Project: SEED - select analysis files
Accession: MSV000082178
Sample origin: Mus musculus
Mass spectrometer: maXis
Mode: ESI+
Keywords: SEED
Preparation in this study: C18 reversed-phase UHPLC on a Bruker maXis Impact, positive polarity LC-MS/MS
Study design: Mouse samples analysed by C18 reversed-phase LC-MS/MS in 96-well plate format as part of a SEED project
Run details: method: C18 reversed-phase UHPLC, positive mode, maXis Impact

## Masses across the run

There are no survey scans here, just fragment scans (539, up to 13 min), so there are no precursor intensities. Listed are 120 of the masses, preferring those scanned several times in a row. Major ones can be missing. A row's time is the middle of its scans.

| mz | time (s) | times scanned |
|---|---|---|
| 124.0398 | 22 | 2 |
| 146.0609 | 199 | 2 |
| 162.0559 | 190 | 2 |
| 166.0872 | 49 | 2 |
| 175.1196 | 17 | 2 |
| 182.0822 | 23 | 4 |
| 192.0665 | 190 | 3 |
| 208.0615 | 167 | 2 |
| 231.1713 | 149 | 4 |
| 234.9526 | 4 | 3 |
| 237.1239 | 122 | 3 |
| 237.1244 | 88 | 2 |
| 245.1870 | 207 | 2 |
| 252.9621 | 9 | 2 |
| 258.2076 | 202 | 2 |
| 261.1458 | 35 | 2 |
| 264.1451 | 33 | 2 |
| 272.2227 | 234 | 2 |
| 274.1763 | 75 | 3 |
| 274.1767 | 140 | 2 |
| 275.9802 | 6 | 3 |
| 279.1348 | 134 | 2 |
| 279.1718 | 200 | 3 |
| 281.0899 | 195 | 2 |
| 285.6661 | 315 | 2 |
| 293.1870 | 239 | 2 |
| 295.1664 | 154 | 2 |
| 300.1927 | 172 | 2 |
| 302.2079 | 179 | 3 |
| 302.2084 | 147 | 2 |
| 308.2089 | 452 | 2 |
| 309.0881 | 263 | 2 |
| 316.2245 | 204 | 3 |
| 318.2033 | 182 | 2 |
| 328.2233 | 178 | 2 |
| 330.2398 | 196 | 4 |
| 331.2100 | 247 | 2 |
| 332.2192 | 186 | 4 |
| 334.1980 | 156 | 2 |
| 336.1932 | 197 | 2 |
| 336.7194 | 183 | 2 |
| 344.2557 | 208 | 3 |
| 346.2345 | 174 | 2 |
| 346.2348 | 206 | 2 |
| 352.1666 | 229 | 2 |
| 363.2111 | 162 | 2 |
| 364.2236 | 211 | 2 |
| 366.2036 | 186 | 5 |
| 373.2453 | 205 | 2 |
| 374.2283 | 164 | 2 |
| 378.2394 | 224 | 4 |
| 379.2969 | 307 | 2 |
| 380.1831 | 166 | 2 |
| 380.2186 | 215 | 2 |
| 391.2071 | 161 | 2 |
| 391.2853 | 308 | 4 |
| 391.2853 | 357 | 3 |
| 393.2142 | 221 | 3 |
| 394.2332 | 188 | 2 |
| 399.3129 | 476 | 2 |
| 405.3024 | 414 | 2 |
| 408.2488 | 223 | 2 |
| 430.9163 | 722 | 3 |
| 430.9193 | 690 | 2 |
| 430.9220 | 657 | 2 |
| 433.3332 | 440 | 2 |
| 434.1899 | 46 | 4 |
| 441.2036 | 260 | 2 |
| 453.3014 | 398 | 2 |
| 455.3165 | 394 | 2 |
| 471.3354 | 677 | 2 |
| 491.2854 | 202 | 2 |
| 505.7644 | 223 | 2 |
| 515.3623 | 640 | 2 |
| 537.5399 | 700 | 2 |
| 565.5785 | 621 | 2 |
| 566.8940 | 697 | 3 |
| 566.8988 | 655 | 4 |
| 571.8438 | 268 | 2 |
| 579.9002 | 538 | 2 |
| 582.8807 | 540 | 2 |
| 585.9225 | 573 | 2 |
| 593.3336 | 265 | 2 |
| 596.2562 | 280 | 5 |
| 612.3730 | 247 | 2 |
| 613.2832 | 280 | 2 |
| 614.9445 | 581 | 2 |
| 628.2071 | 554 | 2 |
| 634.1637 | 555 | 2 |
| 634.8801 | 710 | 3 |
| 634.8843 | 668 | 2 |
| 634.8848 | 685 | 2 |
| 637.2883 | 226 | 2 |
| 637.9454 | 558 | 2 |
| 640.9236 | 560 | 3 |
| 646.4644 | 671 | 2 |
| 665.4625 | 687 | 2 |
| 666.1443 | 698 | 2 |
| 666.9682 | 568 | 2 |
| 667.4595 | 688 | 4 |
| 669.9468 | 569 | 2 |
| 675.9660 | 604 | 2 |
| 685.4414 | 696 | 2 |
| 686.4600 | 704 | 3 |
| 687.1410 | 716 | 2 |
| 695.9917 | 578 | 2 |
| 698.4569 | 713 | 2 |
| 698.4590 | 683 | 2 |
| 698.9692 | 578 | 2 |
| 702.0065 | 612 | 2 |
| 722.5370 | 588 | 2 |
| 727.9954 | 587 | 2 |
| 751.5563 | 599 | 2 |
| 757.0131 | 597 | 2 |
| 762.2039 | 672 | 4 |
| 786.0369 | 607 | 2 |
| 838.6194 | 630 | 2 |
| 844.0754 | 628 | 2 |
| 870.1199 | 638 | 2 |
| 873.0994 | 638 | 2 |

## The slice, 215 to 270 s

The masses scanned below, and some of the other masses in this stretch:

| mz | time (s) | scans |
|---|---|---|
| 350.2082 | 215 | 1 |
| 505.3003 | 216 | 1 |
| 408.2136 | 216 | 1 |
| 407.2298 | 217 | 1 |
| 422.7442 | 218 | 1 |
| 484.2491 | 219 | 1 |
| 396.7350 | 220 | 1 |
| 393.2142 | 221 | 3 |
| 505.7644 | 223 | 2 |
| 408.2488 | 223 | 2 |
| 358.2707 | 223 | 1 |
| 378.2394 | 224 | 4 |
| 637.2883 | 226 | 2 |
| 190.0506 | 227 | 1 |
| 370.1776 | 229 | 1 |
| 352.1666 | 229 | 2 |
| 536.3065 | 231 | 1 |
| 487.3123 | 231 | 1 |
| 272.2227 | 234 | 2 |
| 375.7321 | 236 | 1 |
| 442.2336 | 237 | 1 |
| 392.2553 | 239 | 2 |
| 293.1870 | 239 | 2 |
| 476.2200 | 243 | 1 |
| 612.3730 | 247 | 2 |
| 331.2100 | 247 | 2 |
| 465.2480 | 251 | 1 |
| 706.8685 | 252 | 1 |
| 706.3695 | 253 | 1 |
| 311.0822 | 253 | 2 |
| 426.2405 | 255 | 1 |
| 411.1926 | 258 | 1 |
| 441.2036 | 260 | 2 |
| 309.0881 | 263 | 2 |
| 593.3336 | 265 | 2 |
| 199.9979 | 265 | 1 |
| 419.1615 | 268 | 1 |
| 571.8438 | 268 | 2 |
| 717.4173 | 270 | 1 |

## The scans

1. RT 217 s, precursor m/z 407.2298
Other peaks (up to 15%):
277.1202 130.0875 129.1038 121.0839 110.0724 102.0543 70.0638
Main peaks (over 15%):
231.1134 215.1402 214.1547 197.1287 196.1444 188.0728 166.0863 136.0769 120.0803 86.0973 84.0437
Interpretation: [M+H]+ of C20H30N4O5; a weak lead is Gln-Leu-Phe, CC(C)CC(NC(=O)C(N)CCC(N)=O)C(=O)NC(Cc1ccccc1)C(=O)O or something close to it. Confidence 0.52. Likely class: Polypeptides.
Peak formulas, by exact mass: m/z 86.0973 C5H12N+; m/z 110.0724 C5H8N3+; m/z 120.0803 C8H10N+; m/z 129.1038 C6H13N2O+; m/z 130.0875 C6H12NO2+; m/z 136.0769 C8H10NO+; m/z 166.0863 C9H12NO2+; m/z 196.1444 C10H18N3O+; m/z 197.1287 C10H17N2O2+; m/z 214.1547 C10H20N3O2+ (loss of C10H11NO3); m/z 215.1402 C10H19N2O3+ (loss of C10H12N2O2); m/z 231.1134 C13H15N2O2+ (loss of C7H16N2O3); m/z 277.1202 C14H17N2O4+ (loss of C6H14N2O)

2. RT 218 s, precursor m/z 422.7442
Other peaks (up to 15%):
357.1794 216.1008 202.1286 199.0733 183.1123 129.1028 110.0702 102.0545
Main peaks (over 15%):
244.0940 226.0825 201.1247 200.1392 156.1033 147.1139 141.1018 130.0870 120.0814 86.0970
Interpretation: Small ions: 156.1033 C8H14NO2+, 120.0814 C8H10N+, 102.0545 C4H8NO2+, 86.0970 C5H12N+. Often a marker: 120.0814 (phenylalanine immonium), 86.0970 (leucine or isoleucine immonium); isomers are possible.

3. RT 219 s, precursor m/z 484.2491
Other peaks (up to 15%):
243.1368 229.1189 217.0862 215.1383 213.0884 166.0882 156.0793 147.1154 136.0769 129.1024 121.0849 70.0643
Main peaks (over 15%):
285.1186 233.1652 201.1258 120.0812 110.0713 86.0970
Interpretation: Small ions: 136.0769 C8H10NO+, 120.0812 C8H10N+, 110.0713 C5H8N3+, 86.0970 C5H12N+. Often a marker: 120.0812 (phenylalanine immonium), 110.0713 (histidine immonium), 86.0970 (leucine or isoleucine immonium); isomers are possible.

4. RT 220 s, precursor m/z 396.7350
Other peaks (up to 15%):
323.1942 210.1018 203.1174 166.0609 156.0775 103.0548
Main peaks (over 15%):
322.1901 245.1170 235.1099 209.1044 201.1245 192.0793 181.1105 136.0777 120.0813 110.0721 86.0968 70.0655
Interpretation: Small ions: 120.0813 C8H10N+, 103.0548 C8H7+, 86.0968 C5H12N+, 70.0655 C4H8N+. Often a marker: 120.0813 (phenylalanine immonium), 86.0968 (leucine or isoleucine immonium), 70.0655 (proline immonium); isomers are possible.

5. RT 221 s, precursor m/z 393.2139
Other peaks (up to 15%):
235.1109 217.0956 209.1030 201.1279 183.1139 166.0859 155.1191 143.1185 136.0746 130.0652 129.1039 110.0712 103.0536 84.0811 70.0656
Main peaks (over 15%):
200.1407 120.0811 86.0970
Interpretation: [M+H]+ of C19H28N4O5; a weak lead is Leu-Asn-Phe, CC(C)CC(N)C(=O)NC(CC(N)=O)C(=O)NC(Cc1ccccc1)C(=O)O or something close to it. Confidence 0.52.
Peak formulas, by exact mass: m/z 70.0656 C4H8N+; m/z 84.0811 C5H10N+; m/z 86.0970 C5H12N+; m/z 103.0536 C8H7+; m/z 110.0712 C5H8N3+; m/z 120.0811 C8H10N+; m/z 130.0652 C9H8N+; m/z 136.0746 C6H8N4+•; m/z 143.1185 C7H15N2O+; m/z 155.1191 C8H15N2O+; m/z 183.1139 C9H15N2O2+; m/z 200.1407 C9H18N3O2+ (loss of C10H11NO3); m/z 201.1279 C14H17O+ (loss of C5H12N4O4); m/z 209.1030 C9H13N4O2+ (loss of C10H16O3)

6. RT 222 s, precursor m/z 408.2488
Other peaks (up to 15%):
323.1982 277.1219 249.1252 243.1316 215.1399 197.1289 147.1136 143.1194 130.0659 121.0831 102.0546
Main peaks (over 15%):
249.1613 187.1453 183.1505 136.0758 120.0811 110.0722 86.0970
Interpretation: [M+H]+ of C21H33N3O5; a weak lead is Neurotensin 11-13, CCC(C)C(NC(=O)C(N)Cc1ccc(O)cc1)C(=O)NC(CC(C)C)C(=O)O or something close to it. Confidence 0.51.
Peak formulas, by exact mass: m/z 86.0970 C5H12N+; m/z 102.0546 C4H8NO2+; m/z 110.0722 C5H8N3+; m/z 120.0811 C8H10N+; m/z 130.0659 C9H8N+; m/z 136.0758 C8H10NO+; m/z 143.1194 C7H15N2O+; m/z 147.1136 C6H15N2O2+; m/z 183.1505 C10H19N2O+; m/z 187.1453 C9H19N2O2+; m/z 197.1289 C10H17N2O2+; m/z 215.1399 C10H19N2O3+ (loss of C11H15NO2); m/z 249.1252 C13H17N2O3+ (loss of C8H17NO2); m/z 249.1613 C14H21N2O2+ (loss of C7H13NO3); m/z 323.1982 C17H27N2O4+ (loss of C4H7NO)

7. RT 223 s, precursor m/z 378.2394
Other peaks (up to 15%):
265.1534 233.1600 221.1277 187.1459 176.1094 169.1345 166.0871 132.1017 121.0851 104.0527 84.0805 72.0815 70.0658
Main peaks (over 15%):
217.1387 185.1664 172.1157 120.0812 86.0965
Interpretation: [M+H]+ of C20H31N3O4; a weak lead is Val-Leu-Phe, CC(C)CC(NC(=O)C(N)C(C)C)C(=O)NC(Cc1ccccc1)C(=O)O or something close to it. Confidence 0.51. Likely class: Polypeptides.
Peak formulas, by exact mass: m/z 70.0658 C4H8N+; m/z 72.0815 C4H10N+; m/z 84.0805 C5H10N+; m/z 86.0965 C5H12N+; m/z 120.0812 C8H10N+; m/z 132.1017 C6H14NO2+; m/z 166.0871 C9H12NO2+; m/z 169.1345 C9H17N2O+; m/z 185.1664 C10H21N2O+ (loss of C10H11NO3); m/z 187.1459 C9H19N2O2+ (loss of C11H13NO2)

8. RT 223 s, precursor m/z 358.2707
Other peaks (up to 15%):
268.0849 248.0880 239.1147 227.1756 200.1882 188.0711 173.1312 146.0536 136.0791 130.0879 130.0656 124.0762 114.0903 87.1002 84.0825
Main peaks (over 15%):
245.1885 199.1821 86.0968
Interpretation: C18H36N3O4+; most likely C18H35N3O4 as [M+H]+. No structure assigned. Confidence 0.96.
Peak formulas, by exact mass: m/z 86.0968 C5H12N+; m/z 199.1821 C11H23N2O+ (loss of C7H13NO3); m/z 227.1756 C12H23N2O2+ (loss of C6H13NO2); m/z 245.1885 C15H23N3+•
Structure candidates for C18H35N3O4 [M+H]+, most likely first: 0.15 Leu-leu-leu, CC(C)CC(N)C(=O)NC(CC(C)C)C(=O)NC(CC(C)C)C(=O)O; 0.04 Ile-Ile-Ile, CCC(C)C(N)C(=O)NC(C(=O)NC(C(=O)O)C(C)CC)C(C)CC; 0.81 other

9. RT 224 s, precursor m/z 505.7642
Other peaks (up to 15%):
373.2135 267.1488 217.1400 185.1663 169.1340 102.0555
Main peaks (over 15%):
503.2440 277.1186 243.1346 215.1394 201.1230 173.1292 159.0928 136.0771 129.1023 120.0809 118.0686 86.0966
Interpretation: Small ions: 136.0771 C8H10NO+, 120.0809 C8H10N+, 102.0555 C4H8NO2+, 86.0966 C5H12N+. Often a marker: 136.0771 (tyrosine immonium), 120.0809 (phenylalanine immonium), 86.0966 (leucine or isoleucine immonium); isomers are possible.

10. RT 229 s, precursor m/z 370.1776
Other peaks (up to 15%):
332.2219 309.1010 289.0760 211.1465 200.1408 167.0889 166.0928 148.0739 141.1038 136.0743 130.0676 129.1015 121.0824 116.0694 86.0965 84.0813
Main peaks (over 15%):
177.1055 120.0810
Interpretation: [M+H]+ of C20H23N3O4; a weak lead is Gly-Phe-Phe, NCC(=O)NC(Cc1ccccc1)C(=O)NC(Cc1ccccc1)C(=O)O or something close to it. A better scan would help confirm this. Confidence 0.60.
Peak formulas, by exact mass: m/z 84.0813 C5H10N+; m/z 86.0965 C5H12N+; m/z 120.0810 C8H10N+; m/z 141.1038 C7H13N2O+; m/z 200.1408 C9H18N3O2+ (loss of C11H6O2)

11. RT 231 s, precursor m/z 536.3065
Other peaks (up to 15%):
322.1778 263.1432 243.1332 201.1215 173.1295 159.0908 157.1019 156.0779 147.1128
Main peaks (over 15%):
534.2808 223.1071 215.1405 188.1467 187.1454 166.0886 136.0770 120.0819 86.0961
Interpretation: Tentative composition C26H42N5O7+. This spectrum alone may not be enough to confirm it. Confidence 0.54.
Peak formulas, by exact mass: m/z 86.0961 C5H12N+; m/z 120.0819 C8H10N+; m/z 136.0770 C8H10NO+; m/z 147.1128 C6H15N2O2+; m/z 156.0779 C6H10N3O2+; m/z 157.1019 C12H13+; m/z 173.1295 C8H17N2O2+; m/z 187.1454 C9H19N2O2+; m/z 215.1405 C10H19N2O3+; m/z 263.1432 C19H19O+; m/z 322.1778 C16H24N3O4+

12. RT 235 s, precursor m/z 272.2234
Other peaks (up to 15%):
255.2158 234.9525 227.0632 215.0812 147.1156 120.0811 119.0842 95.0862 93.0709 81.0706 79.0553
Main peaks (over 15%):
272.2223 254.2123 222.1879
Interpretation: Tentatively COC(=O)CCCCCCCC1CCC(O)C(C)N1 (C15H29NO3, [M+H]+). Confidence 0.53.
Peak formulas, by exact mass: m/z 79.0553 C6H7+; m/z 81.0706 C6H9+ (loss of C9H21NO3); m/z 93.0709 C7H9+; m/z 95.0862 C7H11+ (loss of C8H19NO3); m/z 120.0811 C8H10N+; m/z 254.2123 C15H28NO2+ (loss of H2O); m/z 272.2223 C15H30NO3+ precursor
Structure candidates for C15H29NO3 [M+H]+, most likely first: 0.53 COC(=O)CCCCCCCC1CCC(O)C(C)N1; 0.47 other

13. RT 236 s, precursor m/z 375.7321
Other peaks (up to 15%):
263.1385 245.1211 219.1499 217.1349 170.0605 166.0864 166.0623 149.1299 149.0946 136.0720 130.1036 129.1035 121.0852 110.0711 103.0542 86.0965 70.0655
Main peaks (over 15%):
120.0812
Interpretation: Small ions: 129.1035 C6H13N2O+, 120.0812 C8H10N+, 110.0711 C5H8N3+, 103.0542 C8H7+, 86.0965 C5H12N+, 70.0655 C4H8N+. Often a marker: 120.0812 (phenylalanine immonium); isomers are possible.

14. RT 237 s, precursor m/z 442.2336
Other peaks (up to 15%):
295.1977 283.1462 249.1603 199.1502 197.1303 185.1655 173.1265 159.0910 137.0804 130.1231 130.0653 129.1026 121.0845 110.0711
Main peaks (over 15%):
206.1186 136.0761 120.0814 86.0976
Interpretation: C24H32N3O5+; most likely C24H31N3O5 as [M+H]+. No structure assigned. Confidence 0.79.
Peak formulas, by exact mass: m/z 86.0976 C5H12N+; m/z 110.0711 C5H8N3+; m/z 120.0814 C8H10N+; m/z 129.1026 C6H13N2O+; m/z 130.0653 C9H8N+; m/z 130.1231 C7H16NO+; m/z 136.0761 C8H10NO+; m/z 185.1655 C10H21N2O+; m/z 197.1303 C10H17N2O2+; m/z 199.1502 C15H19+; m/z 206.1186 C12H16NO2+; m/z 249.1603 C14H21N2O2+ (loss of C10H11NO3); m/z 283.1462 C17H19N2O2+ (loss of C7H13NO3)
Structure candidates for C24H31N3O5 [M+H]+, most likely first: 0.15 Phe-Tyr-Leu, CC(C)CC(NC(=O)C(Cc1ccc(O)cc1)NC(=O)C(N)Cc1ccccc1)C(=O)O; 0.14 Tyr-Phe-Ile, CCC(C)C(NC(=O)C(Cc1ccccc1)NC(=O)C(N)Cc1ccc(O)cc1)C(=O)O; 0.12 Tyr-Phe-Leu, CC(C)CC(NC(=O)C(Cc1ccccc1)NC(=O)C(N)Cc1ccc(O)cc1)C(=O)O; 0.07 Phe-Tyr-Ile, CCC(C)C(NC(=O)C(Cc1ccc(O)cc1)NC(=O)C(N)Cc1ccccc1)C(=O)O; 0.06 Phe-Leu-Tyr, CC(C)CC(NC(=O)C(N)Cc1ccccc1)C(=O)NC(Cc1ccc(O)cc1)C(=O)O; 0.46 other

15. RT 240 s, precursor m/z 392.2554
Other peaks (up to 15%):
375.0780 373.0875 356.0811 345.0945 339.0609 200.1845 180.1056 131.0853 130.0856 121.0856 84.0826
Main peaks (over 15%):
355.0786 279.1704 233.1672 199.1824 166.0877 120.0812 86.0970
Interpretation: C21H34N3O4+; most likely C21H33N3O4 as [M+H]+. No structure assigned. Confidence 0.96.
Peak formulas, by exact mass: m/z 86.0970 C5H12N+; m/z 120.0812 C8H10N+; m/z 131.0853 C10H11+; m/z 166.0877 C9H12NO2+; m/z 199.1824 C11H23N2O+ (loss of C10H11NO3); m/z 233.1672 C14H21N2O+ (loss of C7H13NO3); m/z 279.1704 C15H23N2O3+ (loss of C6H11NO)
Structure candidates for C21H33N3O4 [M+H]+, most likely first: 0.23 Leu-Leu-Phe, CC(C)CC(N)C(=O)NC(CC(C)C)C(=O)NC(Cc1ccccc1)C(=O)O; 0.04 Ile-Leu-Phe, CCC(C)C(N)C(=O)NC(CC(C)C)C(=O)NC(Cc1ccccc1)C(=O)O; 0.03 Leu-Ile-Phe, CCC(C)C(NC(=O)C(N)CC(C)C)C(=O)NC(Cc1ccccc1)C(=O)O; 0.70 other

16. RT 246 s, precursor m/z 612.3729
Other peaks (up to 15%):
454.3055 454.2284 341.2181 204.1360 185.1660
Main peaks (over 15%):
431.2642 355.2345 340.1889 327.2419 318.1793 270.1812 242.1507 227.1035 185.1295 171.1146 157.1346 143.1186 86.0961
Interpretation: Small ions: 157.1346 C8H17N2O+, 86.0961 C5H12N+. Often a marker: 86.0961 (leucine or isoleucine immonium); isomers are possible.

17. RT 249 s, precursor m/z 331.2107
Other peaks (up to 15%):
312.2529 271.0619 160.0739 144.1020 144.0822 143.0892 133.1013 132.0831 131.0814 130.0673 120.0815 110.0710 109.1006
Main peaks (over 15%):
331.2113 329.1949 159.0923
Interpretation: Small ions: 133.1013 C10H13+, 131.0814 C5H11N2O2+, 120.0815 C8H10N+, 110.0710 C5H8N3+. Often a marker: 120.0815 (phenylalanine immonium), 110.0710 (histidine immonium); isomers are possible.

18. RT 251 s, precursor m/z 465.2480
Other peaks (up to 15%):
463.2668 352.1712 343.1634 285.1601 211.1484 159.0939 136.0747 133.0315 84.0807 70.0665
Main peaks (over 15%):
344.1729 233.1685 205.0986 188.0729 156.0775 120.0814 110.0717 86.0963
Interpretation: Small ions: 120.0814 C8H10N+, 86.0963 C5H12N+, 84.0807 C5H10N+. Often a marker: 120.0814 (phenylalanine immonium), 86.0963 (leucine or isoleucine immonium); isomers are possible.

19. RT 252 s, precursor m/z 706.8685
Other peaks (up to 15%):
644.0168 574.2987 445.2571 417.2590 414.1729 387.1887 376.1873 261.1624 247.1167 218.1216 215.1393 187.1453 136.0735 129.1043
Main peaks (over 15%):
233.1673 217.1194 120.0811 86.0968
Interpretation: Small ions: 120.0811 C8H10N+, 86.0968 C5H12N+. Often a marker: 120.0811 (phenylalanine immonium), 86.0968 (leucine or isoleucine immonium); isomers are possible.

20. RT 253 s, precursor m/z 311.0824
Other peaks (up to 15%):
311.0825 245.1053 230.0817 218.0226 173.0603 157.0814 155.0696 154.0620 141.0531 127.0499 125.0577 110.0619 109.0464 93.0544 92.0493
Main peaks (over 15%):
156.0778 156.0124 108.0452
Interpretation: [M+H]+ of C12H14N4O4S, probably Sulfadimethoxine, COc1cc(NS(=O)(=O)c2ccc(N)cc2)nc(OC)n1. Confidence 0.79. Likely class: Benzene and substituted derivatives.
Peak formulas, by exact mass: m/z 92.0493 C6H6N+; m/z 108.0452 C6H6NO+; m/z 127.0499 C5H7N2O2+ (loss of C7H8N2O2S); m/z 154.0620 C6H8N3O2+ (loss of C6H7NO2S); m/z 156.0124 C6H6NO2S+ (loss of C6H9N3O2); m/z 156.0778 C6H10N3O2+ (loss of C6H5NO2S); m/z 218.0226 C6H8N3O4S+ (loss of C6H7N); m/z 245.1053 C12H13N4O2+ (loss of H2O2S); m/z 311.0825 C12H15N4O4S+ precursor
Structure candidates for C12H14N4O4S [M+H]+, most likely first: 0.79 Sulfadimethoxine, COc1cc(NS(=O)(=O)c2ccc(N)cc2)nc(OC)n1; 0.09 sulphamoprine, COc1cc(OC)nc(NS(=O)(=O)c2ccc(N)cc2)n1; 0.05 Sulfadoxine, COc1ncnc(NS(=O)(=O)c2ccc(N)cc2)c1OC; 0.07 other

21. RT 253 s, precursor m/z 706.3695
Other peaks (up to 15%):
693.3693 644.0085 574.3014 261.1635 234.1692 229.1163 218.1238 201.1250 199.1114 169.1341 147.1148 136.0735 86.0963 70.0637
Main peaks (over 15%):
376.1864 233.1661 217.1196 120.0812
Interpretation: Small ions: 120.0812 C8H10N+, 86.0963 C5H12N+. Often a marker: 120.0812 (phenylalanine immonium); isomers are possible.

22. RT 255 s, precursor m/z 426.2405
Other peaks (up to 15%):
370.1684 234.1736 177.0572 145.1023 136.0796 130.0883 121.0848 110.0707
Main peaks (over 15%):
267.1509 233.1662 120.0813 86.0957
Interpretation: C24H32N3O4+; most likely C24H31N3O4 as [M+H]+. No structure assigned. Confidence 0.96. Likely class: Polypeptides.
Peak formulas, by exact mass: m/z 86.0957 C5H12N+; m/z 110.0707 C5H8N3+; m/z 120.0813 C8H10N+; m/z 145.1023 C11H13+; m/z 233.1662 C14H21N2O+ (loss of C10H11NO3); m/z 267.1509 C17H19N2O+ (loss of C7H13NO3)
Structure candidates for C24H31N3O4 [M+H]+, most likely first: 0.25 Phe-Leu-Phe, CC(C)CC(NC(=O)C(N)Cc1ccccc1)C(=O)NC(Cc1ccccc1)C(=O)O; 0.14 Leu-Phe-Phe, CC(C)CC(N)C(=O)NC(Cc1ccccc1)C(=O)NC(Cc1ccccc1)C(=O)O; 0.04 Phe-Phe-Leu, CC(C)CC(NC(=O)C(Cc1ccccc1)NC(=O)C(N)Cc1ccccc1)C(=O)O; 0.03 Phe-Ile-Phe, CCC(C)C(NC(=O)C(N)Cc1ccccc1)C(=O)NC(Cc1ccccc1)C(=O)O; 0.54 other

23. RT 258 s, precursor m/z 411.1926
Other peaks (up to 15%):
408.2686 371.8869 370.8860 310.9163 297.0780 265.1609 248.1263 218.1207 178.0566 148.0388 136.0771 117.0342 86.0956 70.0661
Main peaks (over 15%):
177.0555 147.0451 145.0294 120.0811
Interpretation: [M+H]+ of C23H26N2O5, probably COc1cc(C=CC(=O)NCCCCNC(=O)C=Cc2ccc(O)cc2)ccc1O. Confidence 0.75. Likely class: Cinnamic acids and derivatives.
Peak formulas, by exact mass: m/z 70.0661 C4H8N+; m/z 117.0342 C8H5O+; m/z 120.0811 C8H10N+; m/z 136.0771 C8H10NO+; m/z 145.0294 C9H5O2+; m/z 147.0451 C9H7O2+ coumaroyl acylium; m/z 148.0388 C8H6NO2+; m/z 177.0555 C10H9O3+ feruloyl acylium; m/z 265.1609 C19H21O+ (loss of C4H6N2O4); m/z 297.0780 C17H13O5+ (loss of C6H14N2)
Structure candidates for C23H26N2O5 [M+H]+, most likely first: 0.75 COc1cc(C=CC(=O)NCCCCNC(=O)C=Cc2ccc(O)cc2)ccc1O; 0.25 other

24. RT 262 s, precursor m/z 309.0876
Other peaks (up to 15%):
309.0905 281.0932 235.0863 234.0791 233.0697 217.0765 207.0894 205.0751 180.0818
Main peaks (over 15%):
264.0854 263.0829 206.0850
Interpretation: [M+H]+ of C17H12N2O4, probably Flazin, O=C(O)c1cc2c([nH]c3ccccc32)c(-c2ccc(CO)o2)n1. Confidence 0.81. Likely class: Harmala alkaloids.
Peak formulas, by exact mass: m/z 206.0850 C14H10N2+•; m/z 235.0863 C15H11N2O+ (loss of C2H2O3); m/z 263.0829 C16H11N2O2+ (loss of CH2O2); m/z 281.0932 C16H13N2O3+ (loss of CO); m/z 309.0905 C17H13N2O4+ precursor
Structure candidates for C17H12N2O4 [M+H]+, most likely first: 0.81 Flazin, O=C(O)c1cc2c([nH]c3ccccc32)c(-c2ccc(CO)o2)n1; 0.19 other

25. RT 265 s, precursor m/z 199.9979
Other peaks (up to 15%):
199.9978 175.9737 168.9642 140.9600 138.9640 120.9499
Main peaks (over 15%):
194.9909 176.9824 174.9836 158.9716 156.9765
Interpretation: Likely inorganic or metal-containing ion. Confidence 0.80.

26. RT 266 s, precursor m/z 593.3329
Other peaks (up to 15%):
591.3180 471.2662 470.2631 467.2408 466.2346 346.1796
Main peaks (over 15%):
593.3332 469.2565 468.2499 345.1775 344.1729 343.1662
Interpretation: C33H45N4O6+; most likely C33H44N4O6 as [M+H]+. No structure assigned. Confidence 0.88. Likely class: Tetrapyrroles and derivatives.
Peak formulas, by exact mass: m/z 343.1662 C19H23N2O4+; m/z 344.1729 C19H24N2O4+•; m/z 466.2346 C26H32N3O5+ (loss of C7H13NO); m/z 468.2499 C26H34N3O5+ (loss of C7H11NO); m/z 469.2565 C26H35N3O5+•; m/z 593.3332 C33H45N4O6+ precursor
Structure candidates for C33H44N4O6 [M+H]+, most likely first: 0.12 CCC1=C(C)C(=O)NC1CC1=NC(=Cc2[nH]c(CC3NC(=O)C(CC)C3C)c(C)c2CCC(=O)O)C(CCC(=O)O)=C1C (in silico); 0.04 CCC=C(C)C(Cc1[nH]c(C=C2N=C(CC3NC(=O)C(C)=C3CC)C(C)=C2CCC(=O)O)c(CCC(=O)O)c1C)NC=O; 0.84 other

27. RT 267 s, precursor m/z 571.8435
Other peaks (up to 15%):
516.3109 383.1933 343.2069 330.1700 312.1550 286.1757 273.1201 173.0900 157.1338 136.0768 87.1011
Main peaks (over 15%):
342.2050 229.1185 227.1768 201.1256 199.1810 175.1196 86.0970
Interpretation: Small ions: 136.0768 C8H10NO+, 86.0970 C5H12N+.

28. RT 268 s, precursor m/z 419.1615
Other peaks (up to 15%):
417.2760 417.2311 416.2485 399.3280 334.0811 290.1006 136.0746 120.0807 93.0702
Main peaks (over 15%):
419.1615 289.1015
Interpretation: Small ions: 120.0807 C8H10N+, 93.0702 C7H9+. Often a marker: 120.0807 (phenylalanine immonium); isomers are possible.

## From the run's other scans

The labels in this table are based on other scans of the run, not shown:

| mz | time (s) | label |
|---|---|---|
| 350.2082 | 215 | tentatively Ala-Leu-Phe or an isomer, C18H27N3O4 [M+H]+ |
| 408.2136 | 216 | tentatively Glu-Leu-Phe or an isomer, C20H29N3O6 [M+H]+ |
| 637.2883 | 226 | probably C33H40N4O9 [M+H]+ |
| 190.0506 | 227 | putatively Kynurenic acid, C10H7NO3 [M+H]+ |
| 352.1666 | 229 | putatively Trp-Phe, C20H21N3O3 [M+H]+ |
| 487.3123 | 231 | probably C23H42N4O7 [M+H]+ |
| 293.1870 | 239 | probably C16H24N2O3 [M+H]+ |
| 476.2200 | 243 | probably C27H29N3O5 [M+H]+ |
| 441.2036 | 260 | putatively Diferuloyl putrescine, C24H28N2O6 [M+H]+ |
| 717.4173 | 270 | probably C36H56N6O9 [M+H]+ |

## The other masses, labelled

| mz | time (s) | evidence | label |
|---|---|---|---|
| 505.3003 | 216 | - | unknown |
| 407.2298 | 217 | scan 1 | tentatively Gln-Leu-Phe or an isomer, C20H30N4O5 [M+H]+ |
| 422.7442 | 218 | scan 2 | unknown |
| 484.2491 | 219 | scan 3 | unknown |
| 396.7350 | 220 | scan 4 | unknown |
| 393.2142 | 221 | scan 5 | tentatively Leu-Asn-Phe or an isomer, C19H28N4O5 [M+H]+ |
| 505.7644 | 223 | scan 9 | unknown |
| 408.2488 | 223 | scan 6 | tentatively Neurotensin 11-13 or an isomer, C21H33N3O5 [M+H]+ |
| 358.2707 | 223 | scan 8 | probably C18H35N3O4 [M+H]+ |
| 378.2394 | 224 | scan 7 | tentatively Val-Leu-Phe or an isomer, C20H31N3O4 [M+H]+ |
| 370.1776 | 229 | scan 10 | tentatively Gly-Phe-Phe or an isomer, C20H23N3O4 [M+H]+ |
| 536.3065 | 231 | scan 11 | tentatively C26H42N5O7+ |
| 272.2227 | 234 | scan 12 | tentatively COC(=O)CCCCCCCC1CCC(O)C(C)N1, C15H29NO3 [M+H]+ |
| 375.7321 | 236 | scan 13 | unknown |
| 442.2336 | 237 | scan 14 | probably C24H31N3O5 [M+H]+ |
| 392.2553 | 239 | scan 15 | probably C21H33N3O4 [M+H]+ |
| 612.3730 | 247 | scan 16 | unknown |
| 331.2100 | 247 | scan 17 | unknown |
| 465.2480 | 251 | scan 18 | unknown |
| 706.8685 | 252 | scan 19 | unknown |
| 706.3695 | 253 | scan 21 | unknown |
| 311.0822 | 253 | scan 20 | likely Sulfadimethoxine, C12H14N4O4S [M+H]+, often an added standard |
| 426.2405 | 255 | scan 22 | probably C24H31N3O4 [M+H]+ |
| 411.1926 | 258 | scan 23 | likely COc1cc(C=CC(=O)NCCCCNC(=O)C=Cc2ccc(O)cc2)ccc1O, C23H26N2O5 [M+H]+ |
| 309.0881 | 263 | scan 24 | likely Flazin, C17H12N2O4 [M+H]+ |
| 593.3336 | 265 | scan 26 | probably C33H44N4O6 [M+H]+ |
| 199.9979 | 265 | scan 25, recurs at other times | probably an inorganic or metal-containing ion (perhaps background, or a peak's tail) |
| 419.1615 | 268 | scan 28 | unknown |
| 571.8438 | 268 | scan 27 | unknown |